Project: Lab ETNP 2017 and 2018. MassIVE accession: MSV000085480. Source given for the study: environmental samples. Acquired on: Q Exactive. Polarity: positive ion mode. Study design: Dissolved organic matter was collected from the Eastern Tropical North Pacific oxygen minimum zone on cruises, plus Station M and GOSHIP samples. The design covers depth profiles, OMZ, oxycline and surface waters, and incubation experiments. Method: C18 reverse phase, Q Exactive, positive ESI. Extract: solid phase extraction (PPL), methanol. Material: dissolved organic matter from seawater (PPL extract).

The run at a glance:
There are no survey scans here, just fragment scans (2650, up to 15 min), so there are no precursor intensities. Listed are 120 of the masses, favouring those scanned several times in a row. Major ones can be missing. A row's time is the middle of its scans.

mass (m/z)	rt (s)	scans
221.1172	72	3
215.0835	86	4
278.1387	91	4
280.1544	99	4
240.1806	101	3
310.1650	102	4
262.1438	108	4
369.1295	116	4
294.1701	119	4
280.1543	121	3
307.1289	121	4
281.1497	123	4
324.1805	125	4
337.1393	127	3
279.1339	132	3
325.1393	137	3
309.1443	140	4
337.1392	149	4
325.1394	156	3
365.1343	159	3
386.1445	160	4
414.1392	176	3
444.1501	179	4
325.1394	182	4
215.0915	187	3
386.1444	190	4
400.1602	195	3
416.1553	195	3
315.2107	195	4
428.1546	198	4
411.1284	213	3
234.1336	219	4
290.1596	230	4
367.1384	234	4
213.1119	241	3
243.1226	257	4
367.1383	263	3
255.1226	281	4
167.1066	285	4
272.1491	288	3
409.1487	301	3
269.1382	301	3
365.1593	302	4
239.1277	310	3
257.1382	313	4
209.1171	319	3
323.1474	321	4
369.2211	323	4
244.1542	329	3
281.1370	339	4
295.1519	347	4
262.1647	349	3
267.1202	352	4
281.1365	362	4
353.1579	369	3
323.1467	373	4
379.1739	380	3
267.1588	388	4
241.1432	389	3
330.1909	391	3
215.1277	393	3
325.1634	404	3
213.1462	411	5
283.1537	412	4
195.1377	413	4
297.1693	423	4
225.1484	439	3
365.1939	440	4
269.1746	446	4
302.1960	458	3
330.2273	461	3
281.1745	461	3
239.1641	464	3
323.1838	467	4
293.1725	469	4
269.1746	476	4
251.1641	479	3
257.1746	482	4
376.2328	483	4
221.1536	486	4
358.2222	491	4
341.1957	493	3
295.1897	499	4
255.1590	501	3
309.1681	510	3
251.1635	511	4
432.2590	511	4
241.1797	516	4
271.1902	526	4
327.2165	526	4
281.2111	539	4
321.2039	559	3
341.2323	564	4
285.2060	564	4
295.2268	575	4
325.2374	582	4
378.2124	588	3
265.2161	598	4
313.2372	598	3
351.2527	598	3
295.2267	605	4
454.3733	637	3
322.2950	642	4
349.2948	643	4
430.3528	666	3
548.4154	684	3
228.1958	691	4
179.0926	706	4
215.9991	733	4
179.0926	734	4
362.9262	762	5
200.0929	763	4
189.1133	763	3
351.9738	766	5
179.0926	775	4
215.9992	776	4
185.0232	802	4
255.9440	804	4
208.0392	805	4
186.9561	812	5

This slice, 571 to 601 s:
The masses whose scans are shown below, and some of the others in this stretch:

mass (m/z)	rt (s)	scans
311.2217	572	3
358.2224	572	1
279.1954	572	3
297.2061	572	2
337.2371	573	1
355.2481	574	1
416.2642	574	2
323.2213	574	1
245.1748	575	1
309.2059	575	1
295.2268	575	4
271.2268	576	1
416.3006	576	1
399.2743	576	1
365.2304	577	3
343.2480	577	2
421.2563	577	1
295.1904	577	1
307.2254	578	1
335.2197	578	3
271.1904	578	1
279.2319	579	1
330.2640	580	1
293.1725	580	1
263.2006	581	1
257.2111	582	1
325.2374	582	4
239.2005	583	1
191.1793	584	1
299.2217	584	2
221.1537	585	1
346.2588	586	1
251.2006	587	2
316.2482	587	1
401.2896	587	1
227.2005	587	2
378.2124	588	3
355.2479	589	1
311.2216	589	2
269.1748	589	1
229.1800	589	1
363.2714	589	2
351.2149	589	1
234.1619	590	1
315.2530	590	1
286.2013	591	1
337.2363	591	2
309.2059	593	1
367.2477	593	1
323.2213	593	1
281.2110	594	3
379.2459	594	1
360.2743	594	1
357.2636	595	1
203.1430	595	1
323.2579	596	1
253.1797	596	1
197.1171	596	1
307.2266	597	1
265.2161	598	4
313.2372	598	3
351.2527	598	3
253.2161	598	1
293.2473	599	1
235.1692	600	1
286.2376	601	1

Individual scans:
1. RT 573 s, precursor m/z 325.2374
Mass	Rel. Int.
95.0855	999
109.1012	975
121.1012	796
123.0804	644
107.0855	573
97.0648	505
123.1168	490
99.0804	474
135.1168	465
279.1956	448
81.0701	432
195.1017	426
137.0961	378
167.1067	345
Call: Composition C19H33O4+; not identified further.
Peak assignments:
  m/z 279.1956 C17H27O3+
  m/z 195.1017 C11H15O3+
  m/z 167.1067 C10H15O2+
  m/z 135.1168 C10H15+
  m/z 109.1012 C8H13+
  m/z 107.0855 C8H11+
  m/z 99.0804 C6H11O+
  m/z 97.0648 C6H9O+
  m/z 95.0855 C7H11+
  m/z 81.0701 C6H9+

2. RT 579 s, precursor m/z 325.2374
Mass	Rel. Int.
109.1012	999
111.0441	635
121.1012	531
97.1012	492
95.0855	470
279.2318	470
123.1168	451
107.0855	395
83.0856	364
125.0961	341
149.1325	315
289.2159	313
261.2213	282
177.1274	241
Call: Composition C19H33O4+; not identified further.
Peak assignments:
  m/z 289.2159 C19H29O2+
  m/z 279.2318 C18H31O2+
  m/z 261.2213 C18H29O+
  m/z 177.1274 C12H17O+
  m/z 149.1325 C11H17+
  m/z 125.0961 C8H13O+
  m/z 111.0441 C6H7O2+
  m/z 109.1012 C8H13+
  m/z 107.0855 C8H11+
  m/z 97.1012 C7H13+
  m/z 95.0855 C7H11+
  m/z 83.0856 C6H11+

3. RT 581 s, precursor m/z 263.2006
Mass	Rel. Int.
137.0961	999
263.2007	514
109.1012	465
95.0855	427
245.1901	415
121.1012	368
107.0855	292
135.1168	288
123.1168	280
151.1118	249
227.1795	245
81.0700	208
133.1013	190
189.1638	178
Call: Composition C17H27O2+; not identified further. Possibly formed in the source.
Peak assignments:
  m/z 263.2007 precursor
  m/z 245.1901 C17H25O+
  m/z 227.1795 C17H23+
  m/z 189.1638 C14H21+
  m/z 151.1118 C10H15O+
  m/z 135.1168 C10H15+
  m/z 109.1012 C8H13+
  m/z 107.0855 C8H11+
  m/z 95.0855 C7H11+
  m/z 81.0700 C6H9+

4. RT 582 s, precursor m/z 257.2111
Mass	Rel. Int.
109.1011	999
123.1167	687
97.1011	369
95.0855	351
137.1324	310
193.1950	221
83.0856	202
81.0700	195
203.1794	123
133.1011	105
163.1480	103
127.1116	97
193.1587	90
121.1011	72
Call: Likely formula C15H28O3 ([M+H]+, ion C15H29O3+).
Peak assignments:
  m/z 203.1794 C15H23+
  m/z 193.1950 C14H25+
  m/z 193.1587 C13H21O+
  m/z 163.1480 C12H19+
  m/z 137.1324 C10H17+
  m/z 127.1116 C8H15O+
  m/z 109.1011 C8H13+
  m/z 97.1011 C7H13+
  m/z 95.0855 C7H11+
  m/z 83.0856 C6H11+
  m/z 81.0700 C6H9+

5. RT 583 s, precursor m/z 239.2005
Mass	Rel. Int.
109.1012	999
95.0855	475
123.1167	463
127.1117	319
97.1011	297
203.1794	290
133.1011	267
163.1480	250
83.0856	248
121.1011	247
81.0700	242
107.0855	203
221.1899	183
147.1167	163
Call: Appears at about the same time as scan 4, and together they fit one molecule, C15H28O3, as [M+H]+ there and [M+H-H2O]+ here. The ion is then C15H27O2+.
Peak assignments:
  m/z 221.1899 C15H25O+
  m/z 203.1794 C15H23+
  m/z 163.1480 C12H19+
  m/z 127.1117 C8H15O+
  m/z 109.1012 C8H13+
  m/z 107.0855 C8H11+
  m/z 97.1011 C7H13+
  m/z 95.0855 C7H11+
  m/z 83.0856 C6H11+
  m/z 81.0700 C6H9+

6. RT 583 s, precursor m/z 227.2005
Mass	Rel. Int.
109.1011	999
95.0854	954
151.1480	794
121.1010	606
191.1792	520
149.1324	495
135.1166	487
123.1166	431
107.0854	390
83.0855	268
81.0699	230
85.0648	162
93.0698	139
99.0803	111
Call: Composition C14H27O2+; not identified further.
Peak assignments:
  m/z 191.1792 C14H23+
  m/z 151.1480 C11H19+
  m/z 149.1324 C11H17+
  m/z 109.1011 C8H13+
  m/z 107.0854 C8H11+
  m/z 99.0803 C6H11O+
  m/z 95.0854 C7H11+
  m/z 93.0698 C7H9+
  m/z 85.0648 C5H9O+
  m/z 83.0855 C6H11+
  m/z 81.0699 C6H9+

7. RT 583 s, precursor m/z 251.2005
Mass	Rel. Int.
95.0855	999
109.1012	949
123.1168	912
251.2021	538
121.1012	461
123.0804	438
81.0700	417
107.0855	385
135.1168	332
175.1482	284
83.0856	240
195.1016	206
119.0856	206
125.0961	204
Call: Composition C16H27O2+; not identified further.
Peak assignments:
  m/z 251.2021 precursor
  m/z 175.1482 C13H19+
  m/z 135.1168 C10H15+
  m/z 125.0961 C8H13O+
  m/z 119.0856 C9H11+
  m/z 109.1012 C8H13+
  m/z 107.0855 C8H11+
  m/z 95.0855 C7H11+
  m/z 83.0856 C6H11+
  m/z 81.0700 C6H9+

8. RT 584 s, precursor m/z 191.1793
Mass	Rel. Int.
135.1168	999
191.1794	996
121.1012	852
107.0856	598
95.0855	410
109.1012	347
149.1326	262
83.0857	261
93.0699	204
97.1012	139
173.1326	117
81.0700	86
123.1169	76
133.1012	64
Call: Composition C14H23+; not identified further.
Peak assignments:
  m/z 191.1794 precursor
  m/z 149.1326 C11H17+
  m/z 135.1168 C10H15+
  m/z 109.1012 C8H13+
  m/z 107.0856 C8H11+
  m/z 97.1012 C7H13+
  m/z 95.0855 C7H11+
  m/z 93.0699 C7H9+
  m/z 83.0857 C6H11+
  m/z 81.0700 C6H9+

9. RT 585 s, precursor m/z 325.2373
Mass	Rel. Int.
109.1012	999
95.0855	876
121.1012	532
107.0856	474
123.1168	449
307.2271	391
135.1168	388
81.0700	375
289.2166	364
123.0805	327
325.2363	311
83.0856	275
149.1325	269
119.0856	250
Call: Composition C19H33O4+; not identified further.
Peak assignments:
  m/z 325.2363 precursor
  m/z 307.2271 C19H31O3+
  m/z 289.2166 C19H29O2+
  m/z 149.1325 C11H17+
  m/z 135.1168 C10H15+
  m/z 119.0856 C9H11+
  m/z 109.1012 C8H13+
  m/z 107.0856 C8H11+
  m/z 95.0855 C7H11+
  m/z 83.0856 C6H11+
  m/z 81.0700 C6H9+

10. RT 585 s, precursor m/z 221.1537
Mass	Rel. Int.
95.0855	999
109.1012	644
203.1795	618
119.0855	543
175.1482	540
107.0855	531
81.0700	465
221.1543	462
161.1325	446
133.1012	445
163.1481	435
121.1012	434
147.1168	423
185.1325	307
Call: Composition C14H21O2+; not identified further.
Peak assignments:
  m/z 221.1543 precursor
  m/z 185.1325 C14H17+
  m/z 175.1482 C13H19+
  m/z 163.1481 C12H19+
  m/z 161.1325 C12H17+
  m/z 147.1168 C11H15+
  m/z 119.0855 C9H11+
  m/z 109.1012 C8H13+
  m/z 107.0855 C8H11+
  m/z 95.0855 C7H11+
  m/z 81.0700 C6H9+

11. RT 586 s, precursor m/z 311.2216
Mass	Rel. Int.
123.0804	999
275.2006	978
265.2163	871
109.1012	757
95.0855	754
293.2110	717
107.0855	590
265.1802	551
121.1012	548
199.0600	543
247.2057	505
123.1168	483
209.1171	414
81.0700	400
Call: Composition C18H31O4+; not identified further.
Peak assignments:
  m/z 293.2110 C18H29O3+
  m/z 275.2006 C18H27O2+
  m/z 265.2163 C17H29O2+
  m/z 265.1802 C16H25O3+
  m/z 247.2057 C17H27O+
  m/z 209.1171 C12H17O3+
  m/z 109.1012 C8H13+
  m/z 107.0855 C8H11+
  m/z 95.0855 C7H11+
  m/z 81.0700 C6H9+

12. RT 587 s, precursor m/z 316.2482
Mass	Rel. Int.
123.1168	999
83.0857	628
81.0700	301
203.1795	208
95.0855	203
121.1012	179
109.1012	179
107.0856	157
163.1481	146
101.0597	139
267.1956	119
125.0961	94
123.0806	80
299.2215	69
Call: Composition C17H34NO4+; not identified further.
Peak assignments:
  m/z 299.2215 C17H31O4+
  m/z 267.1956 C16H27O3+
  m/z 203.1795 C15H23+
  m/z 163.1481 C12H19+
  m/z 125.0961 C8H13O+
  m/z 109.1012 C8H13+
  m/z 107.0856 C8H11+
  m/z 101.0597 C5H9O2+
  m/z 95.0855 C7H11+
  m/z 83.0857 C6H11+
  m/z 81.0700 C6H9+

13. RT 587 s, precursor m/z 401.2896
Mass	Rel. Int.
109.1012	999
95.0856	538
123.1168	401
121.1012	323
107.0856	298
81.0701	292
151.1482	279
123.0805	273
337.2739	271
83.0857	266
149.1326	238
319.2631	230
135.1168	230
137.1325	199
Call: Best ion formula, uncertain: C22H41O6+.
Peak assignments:
  m/z 337.2739 C21H37O3+
  m/z 319.2631 C21H35O2+
  m/z 151.1482 C11H19+
  m/z 149.1326 C11H17+
  m/z 137.1325 C10H17+
  m/z 135.1168 C10H15+
  m/z 109.1012 C8H13+
  m/z 107.0856 C8H11+
  m/z 95.0856 C7H11+
  m/z 83.0857 C6H11+
  m/z 81.0701 C6H9+

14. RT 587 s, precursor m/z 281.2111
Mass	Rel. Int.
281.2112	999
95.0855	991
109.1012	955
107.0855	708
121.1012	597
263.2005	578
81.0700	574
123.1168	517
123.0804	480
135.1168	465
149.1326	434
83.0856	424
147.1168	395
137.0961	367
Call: Composition C17H29O3+; not identified further.
Peak assignments:
  m/z 281.2112 precursor
  m/z 263.2005 C17H27O2+
  m/z 149.1326 C11H17+
  m/z 147.1168 C11H15+
  m/z 135.1168 C10H15+
  m/z 109.1012 C8H13+
  m/z 107.0855 C8H11+
  m/z 95.0855 C7H11+
  m/z 83.0856 C6H11+
  m/z 81.0700 C6H9+

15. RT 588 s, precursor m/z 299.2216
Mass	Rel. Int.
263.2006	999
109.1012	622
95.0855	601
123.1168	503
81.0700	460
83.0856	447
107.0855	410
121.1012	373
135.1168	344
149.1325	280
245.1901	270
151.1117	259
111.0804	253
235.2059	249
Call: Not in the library, but it fragments like 8-hydroxy-8-(3-octyloxiran-2-yl)octanoic acid (CCCCCCCCC1OC1C(O)CCCCCCC(=O)O) offset by -16.0313 = -CH4. So [M+H]+ of C17H30O4. The formula is firmer than the structure.
Peak assignments:
  m/z 263.2006 C17H27O2+
  m/z 245.1901 C17H25O+
  m/z 235.2059 C16H27O+
  m/z 151.1117 C10H15O+
  m/z 149.1325 C11H17+
  m/z 135.1168 C10H15+
  m/z 111.0804 C7H11O+
  m/z 109.1012 C8H13+
  m/z 107.0855 C8H11+
  m/z 95.0855 C7H11+
  m/z 83.0856 C6H11+
  m/z 81.0700 C6H9+

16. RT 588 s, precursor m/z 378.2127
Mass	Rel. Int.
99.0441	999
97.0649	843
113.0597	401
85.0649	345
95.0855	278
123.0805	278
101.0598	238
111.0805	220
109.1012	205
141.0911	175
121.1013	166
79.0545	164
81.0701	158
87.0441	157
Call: Composition C17H32NO8+; not identified further.
Peak assignments:
  m/z 141.0911 C8H13O2+
  m/z 113.0597 C6H9O2+
  m/z 111.0805 C7H11O+
  m/z 109.1012 C8H13+
  m/z 101.0598 C5H9O2+
  m/z 99.0441 C5H7O2+
  m/z 97.0649 C6H9O+
  m/z 95.0855 C7H11+
  m/z 87.0441 C4H7O2+
  m/z 85.0649 C5H9O+
  m/z 81.0701 C6H9+
  m/z 79.0545 C6H7+
Candidates for C17H28O8 [M+NH4]+, with the chance of each:
  C(OCC(COCC1CO1)(COCC1CO1)COCC1CO1)C1CO1: 0.25
  not listed: 0.75

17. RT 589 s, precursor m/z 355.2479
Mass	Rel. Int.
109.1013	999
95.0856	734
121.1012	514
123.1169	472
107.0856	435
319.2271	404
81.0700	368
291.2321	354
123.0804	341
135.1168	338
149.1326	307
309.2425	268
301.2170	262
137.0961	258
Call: Likely formula C20H34O5 ([M+H]+, ion C20H35O5+).
Peak assignments:
  m/z 319.2271 C20H31O3+
  m/z 309.2425 C19H33O3+
  m/z 301.2170 C20H29O2+
  m/z 291.2321 C19H31O2+
  m/z 149.1326 C11H17+
  m/z 135.1168 C10H15+
  m/z 109.1013 C8H13+
  m/z 107.0856 C8H11+
  m/z 95.0856 C7H11+
  m/z 81.0700 C6H9+

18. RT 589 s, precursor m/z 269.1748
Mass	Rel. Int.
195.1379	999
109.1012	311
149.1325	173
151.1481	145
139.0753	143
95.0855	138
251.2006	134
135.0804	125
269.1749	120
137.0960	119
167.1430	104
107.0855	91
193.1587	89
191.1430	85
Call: Likely formula C15H24O4 ([M+H]+, ion C15H25O4+).
Peak assignments:
  m/z 269.1749 precursor
  m/z 195.1379 C12H19O2+
  m/z 193.1587 C13H21O+
  m/z 191.1430 C13H19O+
  m/z 167.1430 C11H19O+
  m/z 151.1481 C11H19+
  m/z 149.1325 C11H17+
  m/z 139.0753 C8H11O2+
  m/z 135.0804 C9H11O+
  m/z 109.1012 C8H13+
  m/z 107.0855 C8H11+
  m/z 95.0855 C7H11+

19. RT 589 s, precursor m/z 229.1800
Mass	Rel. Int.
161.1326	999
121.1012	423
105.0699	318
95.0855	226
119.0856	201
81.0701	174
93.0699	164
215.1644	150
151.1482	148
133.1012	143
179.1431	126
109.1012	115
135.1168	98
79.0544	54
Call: Likely formula C13H24O3 ([M+H]+, ion C13H25O3+).
Peak assignments:
  m/z 215.1644 C12H23O3+
  m/z 179.1431 C12H19O+
  m/z 161.1326 C12H17+
  m/z 151.1482 C11H19+
  m/z 135.1168 C10H15+
  m/z 119.0856 C9H11+
  m/z 109.1012 C8H13+
  m/z 105.0699 C8H9+
  m/z 95.0855 C7H11+
  m/z 93.0699 C7H9+
  m/z 81.0701 C6H9+
  m/z 79.0544 C6H7+
Candidates for C13H24O3 [M+H]+, with the chance of each:
  methyl 11-oxododecanoate, COC(=O)CCCCCCCCCC(C)=O: 0.34
  not listed: 0.66

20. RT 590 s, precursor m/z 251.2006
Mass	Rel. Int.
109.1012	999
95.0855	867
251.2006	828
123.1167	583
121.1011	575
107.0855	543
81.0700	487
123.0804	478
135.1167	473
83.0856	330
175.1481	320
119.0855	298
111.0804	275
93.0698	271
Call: Composition C16H27O2+; not identified further.
Peak assignments:
  m/z 251.2006 precursor
  m/z 175.1481 C13H19+
  m/z 135.1167 C10H15+
  m/z 119.0855 C9H11+
  m/z 111.0804 C7H11O+
  m/z 109.1012 C8H13+
  m/z 107.0855 C8H11+
  m/z 95.0855 C7H11+
  m/z 93.0698 C7H9+
  m/z 83.0856 C6H11+
  m/z 81.0700 C6H9+

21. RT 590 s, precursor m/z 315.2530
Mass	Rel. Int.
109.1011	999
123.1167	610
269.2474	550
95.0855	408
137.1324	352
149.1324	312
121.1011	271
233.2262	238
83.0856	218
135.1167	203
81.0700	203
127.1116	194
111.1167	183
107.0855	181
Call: Likely formula C18H34O4 ([M+H]+, ion C18H35O4+).
Peak assignments:
  m/z 269.2474 C17H33O2+
  m/z 233.2262 C17H29+
  m/z 149.1324 C11H17+
  m/z 137.1324 C10H17+
  m/z 135.1167 C10H15+
  m/z 127.1116 C8H15O+
  m/z 111.1167 C8H15+
  m/z 109.1011 C8H13+
  m/z 107.0855 C8H11+
  m/z 95.0855 C7H11+
  m/z 83.0856 C6H11+
  m/z 81.0700 C6H9+

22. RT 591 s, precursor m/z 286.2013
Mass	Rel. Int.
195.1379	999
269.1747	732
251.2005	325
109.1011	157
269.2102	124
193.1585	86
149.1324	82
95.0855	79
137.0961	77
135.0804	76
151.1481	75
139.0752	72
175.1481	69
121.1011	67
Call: Comes out with scan 18, and together they fit one molecule, C15H24O4, as [M+H]+ there and [M+NH4]+ here. The ion is then C15H28NO4+.
Peak assignments:
  m/z 269.1747 C15H25O4+
  m/z 195.1379 C12H19O2+
  m/z 193.1585 C13H21O+
  m/z 175.1481 C13H19+
  m/z 151.1481 C11H19+
  m/z 149.1324 C11H17+
  m/z 139.0752 C8H11O2+
  m/z 135.0804 C9H11O+
  m/z 109.1011 C8H13+
  m/z 95.0855 C7H11+

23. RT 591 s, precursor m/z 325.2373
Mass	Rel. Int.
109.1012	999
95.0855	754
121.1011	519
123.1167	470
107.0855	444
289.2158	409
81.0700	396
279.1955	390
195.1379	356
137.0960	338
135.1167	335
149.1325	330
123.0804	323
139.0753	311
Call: Likely formula C19H32O4 ([M+H]+, ion C19H33O4+).
Peak assignments:
  m/z 289.2158 C19H29O2+
  m/z 279.1955 C17H27O3+
  m/z 195.1379 C12H19O2+
  m/z 149.1325 C11H17+
  m/z 139.0753 C8H11O2+
  m/z 135.1167 C10H15+
  m/z 109.1012 C8H13+
  m/z 107.0855 C8H11+
  m/z 95.0855 C7H11+
  m/z 81.0700 C6H9+

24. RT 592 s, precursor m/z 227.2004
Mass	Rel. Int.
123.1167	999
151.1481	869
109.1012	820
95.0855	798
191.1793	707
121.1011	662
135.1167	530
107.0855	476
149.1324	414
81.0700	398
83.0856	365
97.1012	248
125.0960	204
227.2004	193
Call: Composition C14H27O2+; not identified further.
Peak assignments:
  m/z 227.2004 precursor
  m/z 191.1793 C14H23+
  m/z 151.1481 C11H19+
  m/z 149.1324 C11H17+
  m/z 125.0960 C8H13O+
  m/z 109.1012 C8H13+
  m/z 107.0855 C8H11+
  m/z 97.1012 C7H13+
  m/z 95.0855 C7H11+
  m/z 83.0856 C6H11+
  m/z 81.0700 C6H9+

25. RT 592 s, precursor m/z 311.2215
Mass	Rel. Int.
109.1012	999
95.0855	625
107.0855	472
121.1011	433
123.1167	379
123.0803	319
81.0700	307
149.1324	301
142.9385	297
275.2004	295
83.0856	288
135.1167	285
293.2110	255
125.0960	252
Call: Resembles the [M+H]+ spectrum of FA 18:4 (m/z 277.2162); the precursor differs by +H2O2. Ion C18H31O4+, neutral C18H30O4. The scaffold is a hypothesis.
Peak assignments:
  m/z 293.2110 C18H29O3+
  m/z 275.2004 C18H27O2+
  m/z 149.1324 C11H17+
  m/z 135.1167 C10H15+
  m/z 125.0960 C8H13O+
  m/z 109.1012 C8H13+
  m/z 107.0855 C8H11+
  m/z 95.0855 C7H11+
  m/z 83.0856 C6H11+
  m/z 81.0700 C6H9+

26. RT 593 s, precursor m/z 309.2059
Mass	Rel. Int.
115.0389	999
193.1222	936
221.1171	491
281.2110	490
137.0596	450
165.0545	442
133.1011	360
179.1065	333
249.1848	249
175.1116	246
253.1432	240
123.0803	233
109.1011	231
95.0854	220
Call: Composition C18H29O4+; not identified further.
Peak assignments:
  m/z 281.2110 C17H29O3+
  m/z 253.1432 C14H21O4+
  m/z 249.1848 C16H25O2+
  m/z 221.1171 C13H17O3+
  m/z 193.1222 C12H17O2+
  m/z 179.1065 C11H15O2+
  m/z 175.1116 C12H15O+
  m/z 165.0545 C9H9O3+
  m/z 137.0596 C8H9O2+
  m/z 115.0389 C5H7O3+
  m/z 109.1011 C8H13+
  m/z 95.0854 C7H11+

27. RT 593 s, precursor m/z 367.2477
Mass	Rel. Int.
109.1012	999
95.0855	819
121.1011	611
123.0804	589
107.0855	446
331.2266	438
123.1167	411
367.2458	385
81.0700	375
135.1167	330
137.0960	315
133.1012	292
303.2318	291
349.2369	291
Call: Likely formula C21H34O5 ([M+H]+, ion C21H35O5+).
Peak assignments:
  m/z 367.2458 precursor
  m/z 349.2369 C21H33O4+
  m/z 331.2266 C21H31O3+
  m/z 303.2318 C20H31O2+
  m/z 135.1167 C10H15+
  m/z 109.1012 C8H13+
  m/z 107.0855 C8H11+
  m/z 95.0855 C7H11+
  m/z 81.0700 C6H9+

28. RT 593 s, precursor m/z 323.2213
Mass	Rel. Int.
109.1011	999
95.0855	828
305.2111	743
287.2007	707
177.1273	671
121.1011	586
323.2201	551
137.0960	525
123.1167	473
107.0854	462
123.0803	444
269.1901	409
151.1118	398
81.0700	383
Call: Composition C19H31O4+; not identified further.
Peak assignments:
  m/z 323.2201 precursor
  m/z 305.2111 C19H29O3+
  m/z 287.2007 C19H27O2+
  m/z 269.1901 C19H25O+
  m/z 177.1273 C12H17O+
  m/z 151.1118 C10H15O+
  m/z 109.1011 C8H13+
  m/z 107.0854 C8H11+
  m/z 95.0855 C7H11+
  m/z 81.0700 C6H9+

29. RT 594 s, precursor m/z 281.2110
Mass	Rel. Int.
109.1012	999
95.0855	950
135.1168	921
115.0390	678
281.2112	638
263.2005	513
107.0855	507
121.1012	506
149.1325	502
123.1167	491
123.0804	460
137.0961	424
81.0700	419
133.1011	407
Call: Composition C17H29O3+; not identified further.
Peak assignments:
  m/z 281.2112 precursor
  m/z 263.2005 C17H27O2+
  m/z 149.1325 C11H17+
  m/z 135.1168 C10H15+
  m/z 115.0390 C5H7O3+
  m/z 109.1012 C8H13+
  m/z 107.0855 C8H11+
  m/z 95.0855 C7H11+
  m/z 81.0700 C6H9+

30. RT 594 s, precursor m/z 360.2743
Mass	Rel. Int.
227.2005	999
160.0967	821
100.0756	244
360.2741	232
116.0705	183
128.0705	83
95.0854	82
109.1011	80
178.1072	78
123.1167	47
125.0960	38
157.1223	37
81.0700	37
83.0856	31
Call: Composition C19H38NO5+; not identified further.
Peak assignments:
  m/z 360.2741 precursor
  m/z 227.2005 C14H27O2+
  m/z 178.1072 C7H16NO4+
  m/z 160.0967 C7H14NO3+
  m/z 128.0705 C6H10NO2+
  m/z 116.0705 C5H10NO2+
  m/z 109.1011 C8H13+
  m/z 100.0756 C5H10NO+
  m/z 95.0854 C7H11+

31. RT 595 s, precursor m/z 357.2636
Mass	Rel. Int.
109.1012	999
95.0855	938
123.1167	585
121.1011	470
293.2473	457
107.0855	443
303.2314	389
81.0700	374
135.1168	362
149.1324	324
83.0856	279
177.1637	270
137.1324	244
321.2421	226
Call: Level 3: related to the [M+H]+ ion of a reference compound, O=C(O)CCCCCCCCCCC(=O)CCCCC(=O)O, with +C3H6 (+42.0470 Da). Likely C20H36O5, observed as [M+H]+. Likely change: C3H6 more (longer chain). Treat the relationship as a lead only.
Peak assignments:
  m/z 321.2421 C20H33O3+
  m/z 303.2314 C20H31O2+
  m/z 293.2473 C19H33O2+
  m/z 177.1637 C13H21+
  m/z 149.1324 C11H17+
  m/z 137.1324 C10H17+
  m/z 135.1168 C10H15+
  m/z 109.1012 C8H13+
  m/z 107.0855 C8H11+
  m/z 95.0855 C7H11+
  m/z 83.0856 C6H11+
  m/z 81.0700 C6H9+

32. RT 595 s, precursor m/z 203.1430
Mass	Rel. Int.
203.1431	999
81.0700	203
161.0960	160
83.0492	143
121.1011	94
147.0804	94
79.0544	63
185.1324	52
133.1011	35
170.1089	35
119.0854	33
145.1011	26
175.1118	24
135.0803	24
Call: Composition C14H19O+; not identified further.
Peak assignments:
  m/z 203.1431 precursor
  m/z 185.1324 C14H17+
  m/z 175.1118 C12H15O+
  m/z 170.1089 C13H14+•
  m/z 161.0960 C11H13O+
  m/z 147.0804 C10H11O+
  m/z 145.1011 C11H13+
  m/z 135.0803 C9H11O+
  m/z 119.0854 C9H11+
  m/z 83.0492 C5H7O+
  m/z 81.0700 C6H9+
  m/z 79.0544 C6H7+

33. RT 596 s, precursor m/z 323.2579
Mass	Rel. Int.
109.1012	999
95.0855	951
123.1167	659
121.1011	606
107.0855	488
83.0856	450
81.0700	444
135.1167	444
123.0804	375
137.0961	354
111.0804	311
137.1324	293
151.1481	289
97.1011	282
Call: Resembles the [M+H]+ spectrum of FA 18:2 (m/z 281.2475); the precursor differs by +C2H2O. Ion C20H35O3+, neutral C20H34O3. Reads as an acetyl group added. The link is tentative.
Peak assignments:
  m/z 151.1481 C11H19+
  m/z 137.1324 C10H17+
  m/z 135.1167 C10H15+
  m/z 111.0804 C7H11O+
  m/z 109.1012 C8H13+
  m/z 107.0855 C8H11+
  m/z 97.1011 C7H13+
  m/z 95.0855 C7H11+
  m/z 83.0856 C6H11+
  m/z 81.0700 C6H9+

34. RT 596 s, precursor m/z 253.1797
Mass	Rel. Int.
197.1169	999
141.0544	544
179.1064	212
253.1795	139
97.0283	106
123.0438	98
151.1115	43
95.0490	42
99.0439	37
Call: Likely formula C15H24O3 ([M+H]+, ion C15H25O3+).
Peak assignments:
  m/z 253.1795 precursor
  m/z 197.1169 C11H17O3+
  m/z 179.1064 C11H15O2+
  m/z 151.1115 C10H15O+
  m/z 141.0544 C7H9O3+
  m/z 123.0438 C7H7O2+
  m/z 97.0283 C5H5O2+
  m/z 95.0490 C6H7O+
Candidates for C15H24O3 [M+H]+, with the chance of each:
  5,7-ditert-butyl-8-oxabicyclo[3.2.1]octane-3,6-dione, CC(C)(C)C1C(=O)C2(C(C)(C)C)CC(=O)CC1O2: 0.09
  CC(C)(C)CC(=O)C=CC=CC(=O)OC(C)(C)C (in silico): 0.04
  not listed: 0.87

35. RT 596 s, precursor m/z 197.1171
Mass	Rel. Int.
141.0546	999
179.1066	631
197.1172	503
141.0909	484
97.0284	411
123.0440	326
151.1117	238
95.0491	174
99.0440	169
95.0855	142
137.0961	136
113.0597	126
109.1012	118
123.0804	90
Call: Composition C11H17O3+; not identified further.
Peak assignments:
  m/z 197.1172 precursor
  m/z 179.1066 C11H15O2+
  m/z 151.1117 C10H15O+
  m/z 141.0909 C8H13O2+
  m/z 141.0546 C7H9O3+
  m/z 123.0440 C7H7O2+
  m/z 113.0597 C6H9O2+
  m/z 109.1012 C8H13+
  m/z 99.0440 C5H7O2+
  m/z 97.0284 C5H5O2+
  m/z 95.0855 C7H11+
  m/z 95.0491 C6H7O+

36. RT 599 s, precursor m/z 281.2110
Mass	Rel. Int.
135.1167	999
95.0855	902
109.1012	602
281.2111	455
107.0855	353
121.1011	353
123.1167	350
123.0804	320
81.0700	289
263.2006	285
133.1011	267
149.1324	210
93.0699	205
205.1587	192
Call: Composition C17H29O3+; not identified further.
Peak assignments:
  m/z 281.2111 precursor
  m/z 263.2006 C17H27O2+
  m/z 205.1587 C14H21O+
  m/z 149.1324 C11H17+
  m/z 135.1167 C10H15+
  m/z 109.1012 C8H13+
  m/z 107.0855 C8H11+
  m/z 95.0855 C7H11+
  m/z 93.0699 C7H9+
  m/z 81.0700 C6H9+

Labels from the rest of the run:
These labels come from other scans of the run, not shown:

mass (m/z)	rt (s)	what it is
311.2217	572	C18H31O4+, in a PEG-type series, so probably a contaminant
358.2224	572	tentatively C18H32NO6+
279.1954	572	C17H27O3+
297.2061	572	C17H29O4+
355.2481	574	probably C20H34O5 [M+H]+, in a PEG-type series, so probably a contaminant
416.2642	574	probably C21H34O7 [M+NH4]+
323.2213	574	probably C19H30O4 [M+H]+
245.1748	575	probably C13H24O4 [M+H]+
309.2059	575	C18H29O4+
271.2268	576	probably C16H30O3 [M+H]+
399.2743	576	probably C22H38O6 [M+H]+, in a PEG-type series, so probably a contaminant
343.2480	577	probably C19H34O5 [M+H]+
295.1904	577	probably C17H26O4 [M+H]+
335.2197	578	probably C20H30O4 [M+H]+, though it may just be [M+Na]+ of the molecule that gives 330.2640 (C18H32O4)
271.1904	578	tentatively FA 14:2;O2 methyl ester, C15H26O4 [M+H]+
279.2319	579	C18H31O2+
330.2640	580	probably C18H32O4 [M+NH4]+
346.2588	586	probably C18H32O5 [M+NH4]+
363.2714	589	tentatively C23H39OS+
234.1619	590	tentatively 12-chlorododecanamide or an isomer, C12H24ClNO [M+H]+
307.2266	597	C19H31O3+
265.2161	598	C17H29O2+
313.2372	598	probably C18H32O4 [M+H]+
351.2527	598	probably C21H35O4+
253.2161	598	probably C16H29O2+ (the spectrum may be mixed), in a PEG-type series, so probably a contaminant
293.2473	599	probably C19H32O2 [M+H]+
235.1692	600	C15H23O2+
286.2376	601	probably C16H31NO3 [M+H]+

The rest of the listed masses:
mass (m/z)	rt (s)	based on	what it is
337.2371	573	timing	probably [M+H-H2O]+ of the molecule that gives 355.2481 (C20H34O5), in a PEG-type series, so probably a contaminant
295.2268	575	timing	probably [M+H-H2O]+ of the molecule that gives 330.2640 (C18H32O4)
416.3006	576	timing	probably [M+NH4]+ of the molecule that gives 399.2743 (C22H38O6), in a PEG-type series, so probably a contaminant
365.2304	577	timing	probably [M+Na]+ of the molecule that gives 343.2480 (C19H34O5)
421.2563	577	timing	probably [M+Na]+ of the molecule that gives 399.2743 (C22H38O6), in a PEG-type series, so probably a contaminant
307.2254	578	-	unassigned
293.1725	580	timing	probably [M+Na]+ of the molecule that gives 271.1904 (tentatively FA 14:2;O2 methyl ester)
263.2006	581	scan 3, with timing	probably [M+H-2H2O]+ of the molecule that gives 299.2217 (C17H30O4)
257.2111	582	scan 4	probably C15H28O3 [M+H]+
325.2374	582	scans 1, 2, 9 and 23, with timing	probably [M+H-H2O]+ of the molecule that gives 343.2480 (C19H34O5)
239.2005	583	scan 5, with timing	probably [M+H-H2O]+ of the molecule that gives 257.2111 (C15H28O3)
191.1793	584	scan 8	C14H23+
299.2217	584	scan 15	probably C17H30O4 [M+H]+
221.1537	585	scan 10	C14H21O2+
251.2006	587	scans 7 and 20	C16H27O2+
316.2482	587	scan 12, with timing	probably [M+NH4]+ of the molecule that gives 299.2217 (C17H30O4)
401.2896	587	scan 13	tentatively C22H41O6+
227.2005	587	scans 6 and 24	C14H27O2+
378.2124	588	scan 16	C17H32NO8+
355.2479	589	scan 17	probably C20H34O5 [M+H]+, in a PEG-type series, so probably a contaminant
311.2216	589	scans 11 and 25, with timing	probably [M+H-H2O]+ of the molecule that gives 346.2588 (C18H32O5)
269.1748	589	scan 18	probably C15H24O4 [M+H]+
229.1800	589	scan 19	probably C13H24O3 [M+H]+
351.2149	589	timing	probably [M+Na]+ of the molecule that gives 346.2588 (C18H32O5)
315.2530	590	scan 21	probably C18H34O4 [M+H]+
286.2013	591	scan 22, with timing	probably [M+NH4]+ of the molecule that gives 269.1748 (C15H24O4)
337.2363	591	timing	probably [M+H-H2O]+ of the molecule that gives 355.2479 (C20H34O5), in a PEG-type series, so probably a contaminant
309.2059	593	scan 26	C18H29O4+
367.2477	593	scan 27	probably C21H34O5 [M+H]+
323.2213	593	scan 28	C19H31O4+
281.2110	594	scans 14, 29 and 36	C17H29O3+
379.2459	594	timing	probably [M+Na]+ of the molecule that gives 357.2636 (C20H36O5)
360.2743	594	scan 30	C19H38NO5+
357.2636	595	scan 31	probably C20H36O5 [M+H]+
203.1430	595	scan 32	C14H19O+
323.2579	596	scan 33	probably C20H34O3 [M+H]+
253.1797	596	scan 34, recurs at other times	probably C15H24O3 [M+H]+ (perhaps background, or a peak's tail)
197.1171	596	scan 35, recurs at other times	C11H17O3+ (perhaps background, or a peak's tail)

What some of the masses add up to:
- At 574 s, 2 masses probably come from one molecule, C20H34O5, in a PEG-type series, so probably a contaminant: 355.2481 [M+H]+ and 337.2371 [M+H-H2O]+.
- At 576 s, 3 masses probably come from one molecule, C22H38O6, in a PEG-type series, so probably a contaminant: 399.2743 [M+H]+, 421.2563 [M+Na]+ and 416.3006 [M+NH4]+.
- At 577 s, 3 masses probably come from one molecule, C19H34O5: 343.2480 [M+H]+, 365.2304 [M+Na]+ and 325.2374 [M+H-H2O]+.
- At 578 s, 2 masses probably come from one molecule, tentatively FA 14:2;O2 methyl ester (C15H26O4): 271.1904 [M+H]+ and 293.1725 [M+Na]+.
- At 580 s, 2 masses probably come from one molecule, C18H32O4: 330.2640 [M+NH4]+ and 295.2268 [M+H-H2O]+.
- At 582 s, 2 masses probably come from one molecule, C15H28O3: 257.2111 [M+H]+ and 239.2005 [M+H-H2O]+.
- At 584 s, 3 masses probably come from one molecule, C17H30O4: 299.2217 [M+H]+, 316.2482 [M+NH4]+ and 263.2006 [M+H-2H2O]+.
- At 586 s, 3 masses probably come from one molecule, C18H32O5: 346.2588 [M+NH4]+, 351.2149 [M+Na]+ and 311.2216 [M+H-H2O]+.
- At 589 s, 2 masses probably come from one molecule, C20H34O5, in a PEG-type series, so probably a contaminant: 355.2479 [M+H]+ and 337.2363 [M+H-H2O]+.
- At 589 s, 2 masses probably come from one molecule, C15H24O4: 269.1748 [M+H]+ and 286.2013 [M+NH4]+.
- At 595 s, 2 masses probably come from one molecule, C20H36O5: 357.2636 [M+H]+ and 379.2459 [M+Na]+.